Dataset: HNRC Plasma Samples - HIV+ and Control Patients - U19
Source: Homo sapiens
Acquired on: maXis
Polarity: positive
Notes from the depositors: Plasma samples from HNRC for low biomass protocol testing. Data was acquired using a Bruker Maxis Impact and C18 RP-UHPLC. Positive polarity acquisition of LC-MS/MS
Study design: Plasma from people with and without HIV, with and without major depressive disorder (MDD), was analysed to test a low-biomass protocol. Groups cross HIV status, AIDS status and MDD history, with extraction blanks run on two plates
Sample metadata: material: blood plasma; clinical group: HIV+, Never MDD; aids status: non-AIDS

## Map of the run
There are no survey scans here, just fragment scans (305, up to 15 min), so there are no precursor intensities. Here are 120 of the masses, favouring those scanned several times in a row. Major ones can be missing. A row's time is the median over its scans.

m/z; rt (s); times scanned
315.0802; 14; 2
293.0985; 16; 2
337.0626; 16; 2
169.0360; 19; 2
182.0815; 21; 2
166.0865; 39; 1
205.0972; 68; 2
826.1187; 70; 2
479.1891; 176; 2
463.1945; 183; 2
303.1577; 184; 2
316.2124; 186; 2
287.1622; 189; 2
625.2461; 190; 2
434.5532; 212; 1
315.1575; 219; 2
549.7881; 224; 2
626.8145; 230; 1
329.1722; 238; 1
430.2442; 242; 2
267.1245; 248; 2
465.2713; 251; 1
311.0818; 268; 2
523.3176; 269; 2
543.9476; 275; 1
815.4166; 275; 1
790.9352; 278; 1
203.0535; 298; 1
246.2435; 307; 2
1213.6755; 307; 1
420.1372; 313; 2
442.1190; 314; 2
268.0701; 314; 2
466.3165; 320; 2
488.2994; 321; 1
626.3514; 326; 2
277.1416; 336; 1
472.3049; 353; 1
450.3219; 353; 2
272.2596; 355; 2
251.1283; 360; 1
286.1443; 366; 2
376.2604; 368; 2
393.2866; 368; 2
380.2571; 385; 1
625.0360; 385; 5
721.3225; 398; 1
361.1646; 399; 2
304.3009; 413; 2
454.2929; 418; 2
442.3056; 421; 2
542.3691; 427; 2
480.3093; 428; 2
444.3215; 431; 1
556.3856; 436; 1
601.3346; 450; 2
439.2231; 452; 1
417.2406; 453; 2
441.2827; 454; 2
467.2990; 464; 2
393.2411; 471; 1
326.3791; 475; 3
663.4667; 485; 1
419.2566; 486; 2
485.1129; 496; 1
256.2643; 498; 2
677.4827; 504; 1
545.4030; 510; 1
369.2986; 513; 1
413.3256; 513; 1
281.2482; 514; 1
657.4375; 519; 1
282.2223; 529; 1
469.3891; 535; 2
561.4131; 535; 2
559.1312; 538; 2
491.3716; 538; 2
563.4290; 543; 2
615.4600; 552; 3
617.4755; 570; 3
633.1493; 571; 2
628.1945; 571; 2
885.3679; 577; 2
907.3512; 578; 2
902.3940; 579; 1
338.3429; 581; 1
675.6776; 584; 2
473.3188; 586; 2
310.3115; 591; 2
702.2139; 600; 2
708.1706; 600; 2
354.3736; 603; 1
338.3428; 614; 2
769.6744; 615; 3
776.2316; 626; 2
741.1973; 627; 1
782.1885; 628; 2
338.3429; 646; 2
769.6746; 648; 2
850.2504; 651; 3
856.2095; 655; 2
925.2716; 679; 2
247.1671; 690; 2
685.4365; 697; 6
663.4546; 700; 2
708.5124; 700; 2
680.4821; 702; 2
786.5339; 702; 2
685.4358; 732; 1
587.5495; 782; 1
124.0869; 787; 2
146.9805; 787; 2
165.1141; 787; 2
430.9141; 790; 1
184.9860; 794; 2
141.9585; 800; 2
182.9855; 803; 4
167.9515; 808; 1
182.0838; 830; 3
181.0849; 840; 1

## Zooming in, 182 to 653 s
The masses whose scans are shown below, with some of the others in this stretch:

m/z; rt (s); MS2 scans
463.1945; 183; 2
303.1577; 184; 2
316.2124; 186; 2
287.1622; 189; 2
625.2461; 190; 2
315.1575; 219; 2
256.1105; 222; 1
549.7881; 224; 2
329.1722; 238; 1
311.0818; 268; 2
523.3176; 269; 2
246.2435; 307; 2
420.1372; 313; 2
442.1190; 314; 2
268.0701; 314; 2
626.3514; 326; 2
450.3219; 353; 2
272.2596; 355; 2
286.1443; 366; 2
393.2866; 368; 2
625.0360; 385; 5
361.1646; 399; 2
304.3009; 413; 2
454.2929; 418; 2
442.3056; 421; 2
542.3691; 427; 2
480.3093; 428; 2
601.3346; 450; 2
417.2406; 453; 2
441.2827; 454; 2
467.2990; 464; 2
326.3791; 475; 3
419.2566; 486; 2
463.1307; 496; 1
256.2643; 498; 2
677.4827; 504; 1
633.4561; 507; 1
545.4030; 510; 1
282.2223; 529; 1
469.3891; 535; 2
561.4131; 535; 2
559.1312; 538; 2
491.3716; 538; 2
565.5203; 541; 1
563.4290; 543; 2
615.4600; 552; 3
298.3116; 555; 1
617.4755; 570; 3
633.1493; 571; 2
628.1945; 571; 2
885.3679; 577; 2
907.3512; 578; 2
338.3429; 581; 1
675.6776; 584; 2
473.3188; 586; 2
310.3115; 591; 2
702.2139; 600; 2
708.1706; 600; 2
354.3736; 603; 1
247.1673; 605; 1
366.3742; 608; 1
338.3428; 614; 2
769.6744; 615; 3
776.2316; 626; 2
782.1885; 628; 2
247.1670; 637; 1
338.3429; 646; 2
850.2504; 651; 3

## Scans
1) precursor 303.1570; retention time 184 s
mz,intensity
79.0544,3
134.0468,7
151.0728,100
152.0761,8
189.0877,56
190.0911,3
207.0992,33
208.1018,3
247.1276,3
Likely formula C14H18N6O2 ([M+H]+, ion C14H19N6O2+).
Fragment ions:
m/z 134.0468 C5H4N5+
m/z 189.0877 C8H9N6+
m/z 207.0992 C8H11N6O+ (loss of C6H8O)

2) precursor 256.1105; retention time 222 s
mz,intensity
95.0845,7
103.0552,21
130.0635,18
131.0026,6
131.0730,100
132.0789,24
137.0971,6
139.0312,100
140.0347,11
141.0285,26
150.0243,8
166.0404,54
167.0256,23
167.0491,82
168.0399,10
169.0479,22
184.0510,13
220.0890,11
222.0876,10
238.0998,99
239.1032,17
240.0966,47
Tentative composition C13H19ClNO2+. The call may need more than this one scan.
Chance of each structure for C13H18ClNO2 [M+H]+:
Radafaxine, CC1NC(C)(C)COC1(O)c1cccc(Cl)c1 0.30
hydroxybupropion, CC(NC(C)(C)CO)C(=O)c1cccc(Cl)c1 0.16
2-(4-chlorophenyl)-3,5,5-trimethylmorpholin-2-ol, CC1NC(C)(C)COC1(O)c1ccc(Cl)cc1 0.05
something else 0.49
Fragment ions:
m/z 95.0845 C7H11+
m/z 131.0730 C9H9N+•
m/z 139.0312 C8H8Cl+
m/z 167.0256 C9H8ClO+ (loss of C4H11NO)
m/z 167.0491 C9H10ClN+•
m/z 220.0890 C13H15ClN+ (loss of 2 H2O)
m/z 238.0998 C13H17ClNO+ (loss of H2O)

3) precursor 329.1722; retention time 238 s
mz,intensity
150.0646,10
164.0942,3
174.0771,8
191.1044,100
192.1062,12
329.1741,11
Likely formula C16H20N6O2 ([M+H]+, ion C16H21N6O2+).
Fragment ions:
m/z 174.0771 C8H8N5+
m/z 191.1044 C8H11N6+
m/z 329.1741 precursor

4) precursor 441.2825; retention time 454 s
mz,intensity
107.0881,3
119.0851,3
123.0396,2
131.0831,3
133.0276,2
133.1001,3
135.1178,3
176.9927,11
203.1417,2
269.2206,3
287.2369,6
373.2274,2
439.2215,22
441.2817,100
Small ions: 133.1001 C10H13+, 119.0851 C9H11+. No confident formula. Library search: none.

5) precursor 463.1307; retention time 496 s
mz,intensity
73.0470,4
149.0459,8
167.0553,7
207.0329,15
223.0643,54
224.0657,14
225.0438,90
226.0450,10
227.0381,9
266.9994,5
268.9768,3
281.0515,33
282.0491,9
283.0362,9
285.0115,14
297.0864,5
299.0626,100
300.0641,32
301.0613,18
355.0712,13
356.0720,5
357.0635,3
No confident formula. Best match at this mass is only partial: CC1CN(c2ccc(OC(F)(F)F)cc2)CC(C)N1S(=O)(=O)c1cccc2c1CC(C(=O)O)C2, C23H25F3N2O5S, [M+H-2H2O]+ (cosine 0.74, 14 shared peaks).

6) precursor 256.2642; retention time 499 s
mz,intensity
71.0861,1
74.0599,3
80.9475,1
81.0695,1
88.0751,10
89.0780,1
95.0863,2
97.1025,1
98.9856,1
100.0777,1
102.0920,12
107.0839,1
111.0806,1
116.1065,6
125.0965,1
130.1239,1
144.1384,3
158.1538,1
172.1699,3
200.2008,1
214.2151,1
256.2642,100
Likely Palmitamide, CCCCCCCCCCCCCCCC(N)=O or a close isomer (C16H33NO, [M+H]+).
Fragment ions:
m/z 71.0861 C5H11+
m/z 74.0599 C3H8NO+
m/z 81.0695 C6H9+
m/z 88.0751 C4H10NO+
m/z 95.0863 C7H11+
m/z 102.0920 C5H12NO+
m/z 111.0806 C7H11O+
m/z 116.1065 C6H14NO+
m/z 125.0965 C8H13O+
m/z 144.1384 C8H18NO+
m/z 158.1538 C9H20NO+ (loss of C7H14)
m/z 172.1699 C10H22NO+ (loss of C6H12)
m/z 200.2008 C12H26NO+ (loss of C4H8)
m/z 214.2151 C13H28NO+ (loss of C3H6)
m/z 256.2642 precursor

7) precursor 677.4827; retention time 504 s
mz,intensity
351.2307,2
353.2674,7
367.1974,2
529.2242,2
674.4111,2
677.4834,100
Candidate ion formulas, none certain: C36H69O11+ 0.16. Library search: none.

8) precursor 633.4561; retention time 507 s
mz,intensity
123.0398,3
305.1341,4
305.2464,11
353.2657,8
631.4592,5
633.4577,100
Tentative composition C32H66NaO10+. Another ion of the same compound would help confirm this.
Fragment ions:
m/z 353.2657 C19H38NaO4+
m/z 633.4577 precursor

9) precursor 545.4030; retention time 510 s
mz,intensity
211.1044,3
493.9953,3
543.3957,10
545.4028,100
The ion is C28H58NaO8+. Another ion of the same compound would help confirm this.

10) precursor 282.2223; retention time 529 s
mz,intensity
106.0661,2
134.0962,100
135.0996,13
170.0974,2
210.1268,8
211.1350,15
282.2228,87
Tentatively N-phenyl-4-(2,4,4-trimethylpentan-2-yl)aniline, CC(C)(C)CC(C)(C)c1ccc(Nc2ccccc2)cc1 (C20H27N, [M+H]+).
Chance of each structure for C20H27N [M+H]+:
N-phenyl-4-(2,4,4-trimethylpentan-2-yl)aniline, CC(C)(C)CC(C)(C)c1ccc(Nc2ccccc2)cc1 0.58
DBDPA, CC(C)(C)c1ccc(Nc2ccc(C(C)(C)C)cc2)cc1 0.10
4-(2-methylheptan-2-yl)-N-phenylaniline, CCCCCC(C)(C)c1ccc(Nc2ccccc2)cc1 0.06
something else 0.26
Fragment ions:
m/z 134.0962 C9H12N+
m/z 210.1268 C15H16N+ (loss of C5H12)
m/z 211.1350 C15H17N+•
m/z 282.2228 precursor

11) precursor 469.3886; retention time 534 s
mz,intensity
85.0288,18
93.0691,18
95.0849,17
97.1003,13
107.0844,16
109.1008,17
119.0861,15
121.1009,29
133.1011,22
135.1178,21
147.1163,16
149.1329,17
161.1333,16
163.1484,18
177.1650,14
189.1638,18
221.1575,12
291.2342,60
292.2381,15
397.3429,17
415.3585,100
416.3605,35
Tentative composition C28H53O5+.
Fragment ions:
m/z 85.0288 C4H5O2+
m/z 93.0691 C7H9+
m/z 95.0849 C7H11+
m/z 97.1003 C7H13+
m/z 109.1008 C8H13+
m/z 119.0861 C9H11+
m/z 121.1009 C9H13+
m/z 133.1011 C10H13+
m/z 147.1163 C11H15+
m/z 149.1329 C11H17+
m/z 163.1484 C12H19+
m/z 189.1638 C14H21+
m/z 415.3585 C28H47O2+ (loss of 3 H2O)

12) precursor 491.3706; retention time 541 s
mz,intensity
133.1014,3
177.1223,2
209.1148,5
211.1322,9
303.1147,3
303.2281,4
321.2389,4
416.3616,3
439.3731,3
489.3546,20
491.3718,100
Likely formula C28H52O5 ([M+Na]+, ion C28H52NaO5+).

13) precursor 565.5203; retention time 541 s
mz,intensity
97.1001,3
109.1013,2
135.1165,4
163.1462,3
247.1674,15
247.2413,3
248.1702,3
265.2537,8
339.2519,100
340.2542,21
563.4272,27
Tentative composition C36H69O4+.
Fragment ions:
m/z 265.2537 C18H33O+
m/z 339.2519 C20H35O4+

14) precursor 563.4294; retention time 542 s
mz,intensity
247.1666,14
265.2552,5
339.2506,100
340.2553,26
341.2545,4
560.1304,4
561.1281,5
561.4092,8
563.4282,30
Tentative composition C32H60NaO6+.
Fragment ions:
m/z 247.1666 C14H24NaO2+
m/z 339.2506 C18H36NaO4+
m/z 563.4282 precursor

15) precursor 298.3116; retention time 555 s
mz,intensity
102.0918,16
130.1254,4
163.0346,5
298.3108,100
Likely formula C19H39NO ([M+H]+, ion C19H40NO+).
Chance of each structure for C19H39NO [M+H]+:
N-tetradecylpentanamide, CCCCCCCCCCCCCCNC(=O)CCCC 0.11
Tridemorph, CCCCCCCCCCCCCN1CC(C)OC(C)C1 0.06
3-methyl-N-tetradecylbutanamide, CCCCCCCCCCCCCCNC(=O)CC(C)C 0.03
something else 0.80
Fragment ions:
m/z 102.0918 C5H12NO+
m/z 298.3108 precursor

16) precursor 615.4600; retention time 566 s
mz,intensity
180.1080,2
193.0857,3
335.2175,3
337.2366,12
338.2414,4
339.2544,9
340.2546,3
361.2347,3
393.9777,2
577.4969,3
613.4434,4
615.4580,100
Tentative composition C36H64NaO6+. A better scan would help confirm this.
Fragment ions:
m/z 193.0857 C11H13O3+
m/z 335.2175 C18H32NaO4+
m/z 337.2366 C20H33O4+
m/z 339.2544 C20H35O4+
m/z 361.2347 C20H34NaO4+
m/z 615.4580 precursor

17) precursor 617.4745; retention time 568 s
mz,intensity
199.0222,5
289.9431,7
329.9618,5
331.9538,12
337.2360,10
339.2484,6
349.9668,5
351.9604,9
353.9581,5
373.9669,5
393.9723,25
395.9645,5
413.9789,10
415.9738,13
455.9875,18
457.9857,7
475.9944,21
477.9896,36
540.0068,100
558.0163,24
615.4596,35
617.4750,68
Tentative composition C36H66NaO6+. A better scan would help confirm this. Some main peaks are unassigned, so the spectrum may be mixed.

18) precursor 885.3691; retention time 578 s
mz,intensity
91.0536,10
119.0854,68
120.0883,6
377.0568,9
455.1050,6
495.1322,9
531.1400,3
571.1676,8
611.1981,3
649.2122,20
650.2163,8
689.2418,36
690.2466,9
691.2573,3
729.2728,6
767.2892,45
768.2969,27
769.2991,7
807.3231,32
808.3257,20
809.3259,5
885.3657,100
Tentatively CC(C)(c1ccccc1)c1ccc(OP2(=O)OCC3(CO2)COP(=O)(Oc2ccc(C(C)(C)c4ccccc4)cc2C(C)(C)c2ccccc2)OC3)c(C(C)(C)c2ccccc2)c1 (C53H58O8P2, [M+H]+).
Chance of each structure for C53H58O8P2 [M+H]+:
CC(C)(c1ccccc1)c1ccc(OP2(=O)OCC3(CO2)COP(=O)(Oc2ccc(C(C)(C)c4ccccc4)cc2C(C)(C)c2ccccc2)OC3)c(C(C)(C)c2ccccc2)c1 0.55
something else 0.45
Fragment ions:
m/z 91.0536 C7H7+
m/z 119.0854 C9H11+
m/z 377.0568 C21H14O5P+
m/z 571.1676 C36H28O5P+
m/z 729.2728 C41H47O8P2+
m/z 807.3231 C47H53O8P2+ (loss of C6H6)
m/z 808.3257 C47H54O8P2+•
m/z 885.3657 precursor

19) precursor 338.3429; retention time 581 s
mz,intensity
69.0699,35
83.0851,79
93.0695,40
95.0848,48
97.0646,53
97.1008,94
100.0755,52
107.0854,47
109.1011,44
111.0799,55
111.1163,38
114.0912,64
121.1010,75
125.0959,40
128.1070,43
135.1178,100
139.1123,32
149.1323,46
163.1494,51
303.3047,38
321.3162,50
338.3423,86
The ion is C22H44NO+. Likely class: Fatty Acyls.
Fragment ions:
m/z 69.0699 C5H9+
m/z 83.0851 C6H11+
m/z 93.0695 C7H9+
m/z 95.0848 C7H11+
m/z 97.0646 C6H9O+
m/z 97.1008 C7H13+
m/z 100.0755 C5H10NO+
m/z 107.0854 C8H11+
m/z 109.1011 C8H13+
m/z 111.0799 C7H11O+
m/z 111.1163 C8H15+
m/z 114.0912 C6H12NO+
m/z 121.1010 C9H13+
m/z 125.0959 C8H13O+
m/z 128.1070 C7H14NO+
m/z 139.1123 C9H15O+
m/z 149.1323 C11H17+
m/z 303.3047 C22H39+ (loss of H2O + NH3)
m/z 321.3162 C22H41O+ (loss of NH3)
m/z 338.3423 precursor

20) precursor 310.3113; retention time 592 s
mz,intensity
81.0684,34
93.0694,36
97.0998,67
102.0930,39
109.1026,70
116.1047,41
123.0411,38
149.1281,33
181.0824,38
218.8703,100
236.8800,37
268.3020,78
Tentative composition C20H40NO+. A better scan would help confirm this. Some main peaks are unassigned, so the spectrum may be mixed.

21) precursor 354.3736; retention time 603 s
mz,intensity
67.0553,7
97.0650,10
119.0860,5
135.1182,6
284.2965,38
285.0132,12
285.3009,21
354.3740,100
Likely formula C23H47NO ([M+H]+, ion C23H48NO+).

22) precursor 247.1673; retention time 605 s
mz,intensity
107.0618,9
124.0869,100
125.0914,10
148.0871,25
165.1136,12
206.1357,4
Tentative composition C12H19N6+.
Fragment ions:
m/z 124.0869 C6H10N3+
m/z 148.0871 C8H10N3+ (loss of C4H9N3)
m/z 165.1136 C8H13N4+ (loss of C4H6N2)

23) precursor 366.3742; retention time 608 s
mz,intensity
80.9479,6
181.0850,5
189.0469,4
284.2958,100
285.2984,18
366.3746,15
[M+H]+ of C24H47NO; a weak lead is N-cyclohexyloctadecanamide, CCCCCCCCCCCCCCCCCC(=O)NC1CCCCC1 or something close to it.
Fragment ions:
m/z 284.2958 C18H38NO+ (loss of C6H10)
m/z 366.3746 precursor

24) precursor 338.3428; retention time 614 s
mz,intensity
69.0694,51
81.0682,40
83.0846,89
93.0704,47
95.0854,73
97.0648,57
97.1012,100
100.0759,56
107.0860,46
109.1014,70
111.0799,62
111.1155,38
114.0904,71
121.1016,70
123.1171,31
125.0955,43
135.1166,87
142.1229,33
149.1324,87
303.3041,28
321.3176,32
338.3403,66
Likely formula C22H43NO ([M+H]+, ion C22H44NO+). Likely class: Fatty Acyls.
Fragment ions:
m/z 69.0694 C5H9+
m/z 83.0846 C6H11+
m/z 93.0704 C7H9+
m/z 95.0854 C7H11+
m/z 97.0648 C6H9O+
m/z 97.1012 C7H13+
m/z 100.0759 C5H10NO+
m/z 107.0860 C8H11+
m/z 109.1014 C8H13+
m/z 111.0799 C7H11O+
m/z 114.0904 C6H12NO+
m/z 121.1016 C9H13+
m/z 123.1171 C9H15+
m/z 125.0955 C8H13O+
m/z 135.1166 C10H15+
m/z 142.1229 C8H16NO+
m/z 149.1324 C11H17+
m/z 303.3041 C22H39+ (loss of H2O + NH3)
m/z 338.3403 precursor

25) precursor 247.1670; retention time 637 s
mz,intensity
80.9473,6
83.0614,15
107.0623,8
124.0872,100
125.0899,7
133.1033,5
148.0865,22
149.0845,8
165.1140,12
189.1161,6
Tentative composition C12H19N6+. The call may need more than this one scan.
Fragment ions:
m/z 124.0872 C6H10N3+
m/z 148.0865 C8H10N3+ (loss of C4H9N3)
m/z 165.1140 C8H13N4+ (loss of C4H6N2)

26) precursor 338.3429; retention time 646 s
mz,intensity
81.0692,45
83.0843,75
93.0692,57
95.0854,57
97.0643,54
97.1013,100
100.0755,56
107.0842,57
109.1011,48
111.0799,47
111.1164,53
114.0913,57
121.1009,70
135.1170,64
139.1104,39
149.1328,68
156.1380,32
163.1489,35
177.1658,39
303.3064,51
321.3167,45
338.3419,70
Tentatively the lipid FA 22:1 amide (C22H43NO, [M+H]+).
Fragment ions:
m/z 81.0692 C6H9+
m/z 93.0692 C7H9+
m/z 95.0854 C7H11+
m/z 97.0643 C6H9O+
m/z 97.1013 C7H13+
m/z 100.0755 C5H10NO+
m/z 109.1011 C8H13+
m/z 111.0799 C7H11O+
m/z 111.1164 C8H15+
m/z 114.0913 C6H12NO+
m/z 121.1009 C9H13+
m/z 135.1170 C10H15+
m/z 149.1328 C11H17+
m/z 156.1380 C9H18NO+
m/z 163.1489 C12H19+
m/z 338.3419 precursor

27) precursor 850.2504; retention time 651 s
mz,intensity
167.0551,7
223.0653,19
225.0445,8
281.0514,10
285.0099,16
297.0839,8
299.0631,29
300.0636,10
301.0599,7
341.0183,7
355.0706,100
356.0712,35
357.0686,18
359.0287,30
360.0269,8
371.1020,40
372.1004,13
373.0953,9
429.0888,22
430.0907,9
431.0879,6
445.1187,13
Likely siloxane background ion.

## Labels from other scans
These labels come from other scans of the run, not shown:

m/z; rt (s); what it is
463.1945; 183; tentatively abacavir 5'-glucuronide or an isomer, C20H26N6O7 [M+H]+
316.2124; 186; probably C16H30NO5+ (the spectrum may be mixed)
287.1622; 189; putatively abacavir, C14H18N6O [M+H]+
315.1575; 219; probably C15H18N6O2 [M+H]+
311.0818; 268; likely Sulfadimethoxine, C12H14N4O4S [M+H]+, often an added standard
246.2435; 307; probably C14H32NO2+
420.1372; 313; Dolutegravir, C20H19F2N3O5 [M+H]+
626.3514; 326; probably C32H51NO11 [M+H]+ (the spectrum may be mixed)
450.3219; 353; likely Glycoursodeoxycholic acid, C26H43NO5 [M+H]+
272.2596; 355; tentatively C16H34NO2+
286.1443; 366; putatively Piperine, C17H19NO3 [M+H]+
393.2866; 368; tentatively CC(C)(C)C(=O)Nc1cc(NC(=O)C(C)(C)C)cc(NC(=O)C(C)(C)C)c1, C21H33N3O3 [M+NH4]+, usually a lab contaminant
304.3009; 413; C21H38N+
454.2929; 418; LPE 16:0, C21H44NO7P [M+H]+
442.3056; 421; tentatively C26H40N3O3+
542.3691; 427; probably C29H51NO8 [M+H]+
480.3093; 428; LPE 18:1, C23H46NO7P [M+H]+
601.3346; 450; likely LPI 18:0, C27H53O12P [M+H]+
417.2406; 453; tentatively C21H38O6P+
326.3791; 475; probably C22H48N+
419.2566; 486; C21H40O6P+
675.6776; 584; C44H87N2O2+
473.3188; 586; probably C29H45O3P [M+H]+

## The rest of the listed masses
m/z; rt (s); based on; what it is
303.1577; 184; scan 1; probably C14H18N6O2 [M+H]+
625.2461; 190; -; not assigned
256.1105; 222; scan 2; tentatively C13H19ClNO2+
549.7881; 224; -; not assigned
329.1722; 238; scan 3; probably C16H20N6O2 [M+H]+
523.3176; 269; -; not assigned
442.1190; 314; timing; probably [M+Na]+ of the molecule that gives 420.1372 (Dolutegravir)
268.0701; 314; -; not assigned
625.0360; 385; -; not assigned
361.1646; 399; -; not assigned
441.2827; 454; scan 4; not assigned
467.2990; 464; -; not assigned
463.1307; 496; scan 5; not assigned
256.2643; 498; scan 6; likely Palmitamide or an isomer, C16H33NO [M+H]+, usually a lab contaminant
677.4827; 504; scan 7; not assigned
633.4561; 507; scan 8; tentatively C32H66NaO10+
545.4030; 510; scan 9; probably C28H58NaO8+
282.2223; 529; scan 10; tentatively N-phenyl-4-(2,4,4-trimethylpentan-2-yl)aniline, C20H27N [M+H]+, usually a lab contaminant
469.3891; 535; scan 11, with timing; probably [M+H]+ of the molecule that gives 491.3716 (C28H52O5)
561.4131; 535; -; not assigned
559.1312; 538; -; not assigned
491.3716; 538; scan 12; probably C28H52O5 [M+Na]+
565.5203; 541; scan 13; tentatively C36H69O4+
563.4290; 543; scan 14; tentatively C32H60NaO6+
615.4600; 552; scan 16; tentatively C36H64NaO6+
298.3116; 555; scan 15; probably C19H39NO [M+H]+
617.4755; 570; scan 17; tentatively C36H66NaO6+ (the spectrum may be mixed)
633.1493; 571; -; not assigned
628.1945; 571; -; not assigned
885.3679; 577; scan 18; tentatively CC(C)(c1ccccc1)c1ccc(OP2(=O)OCC3(CO2)COP(=O)(Oc2ccc(C(C)(C)c4ccccc4)cc2C(C)(C)c2ccccc2)OC3)c(C(C)(C)c2ccccc2)c1, C53H58O8P2 [M+H]+, usually a lab contaminant
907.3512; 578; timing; probably [M+Na]+ of the molecule that gives 885.3679 (C53H58O8P2), usually a lab contaminant
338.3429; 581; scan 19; C22H44NO+
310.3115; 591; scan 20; tentatively C20H40NO+ (the spectrum may be mixed)
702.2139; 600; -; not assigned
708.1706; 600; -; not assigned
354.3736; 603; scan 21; probably C23H47NO [M+H]+
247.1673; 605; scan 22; tentatively C12H19N6+
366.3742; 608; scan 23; tentatively N-cyclohexyloctadecanamide or an isomer, C24H47NO [M+H]+, usually a lab contaminant
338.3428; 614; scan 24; probably C22H43NO [M+H]+
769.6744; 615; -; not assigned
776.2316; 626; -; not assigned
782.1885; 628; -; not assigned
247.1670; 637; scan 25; tentatively C12H19N6+
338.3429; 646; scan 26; tentatively FA 22:1 amide, C22H43NO [M+H]+, usually a lab contaminant
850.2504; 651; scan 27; probably a siloxane background ion

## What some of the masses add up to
- At 313 s, 2 masses probably come from one molecule, Dolutegravir (C20H19F2N3O5): 420.1372 [M+H]+ and 442.1190 [M+Na]+.
- At 538 s, 2 masses probably come from one molecule, C28H52O5: 491.3716 [M+Na]+ and 469.3891 [M+H]+.
- At 577 s, 2 masses probably come from one molecule, tentatively CC(C)(c1ccccc1)c1ccc(OP2(=O)OCC3(CO2)COP(=O)(Oc2ccc(C(C)(C)c4ccccc4)cc2C(C)(C)c2ccccc2)OC3)c(C(C)(C)c2ccccc2)c1 (C53H58O8P2), usually a lab contaminant: 885.3679 [M+H]+ and 907.3512 [M+Na]+.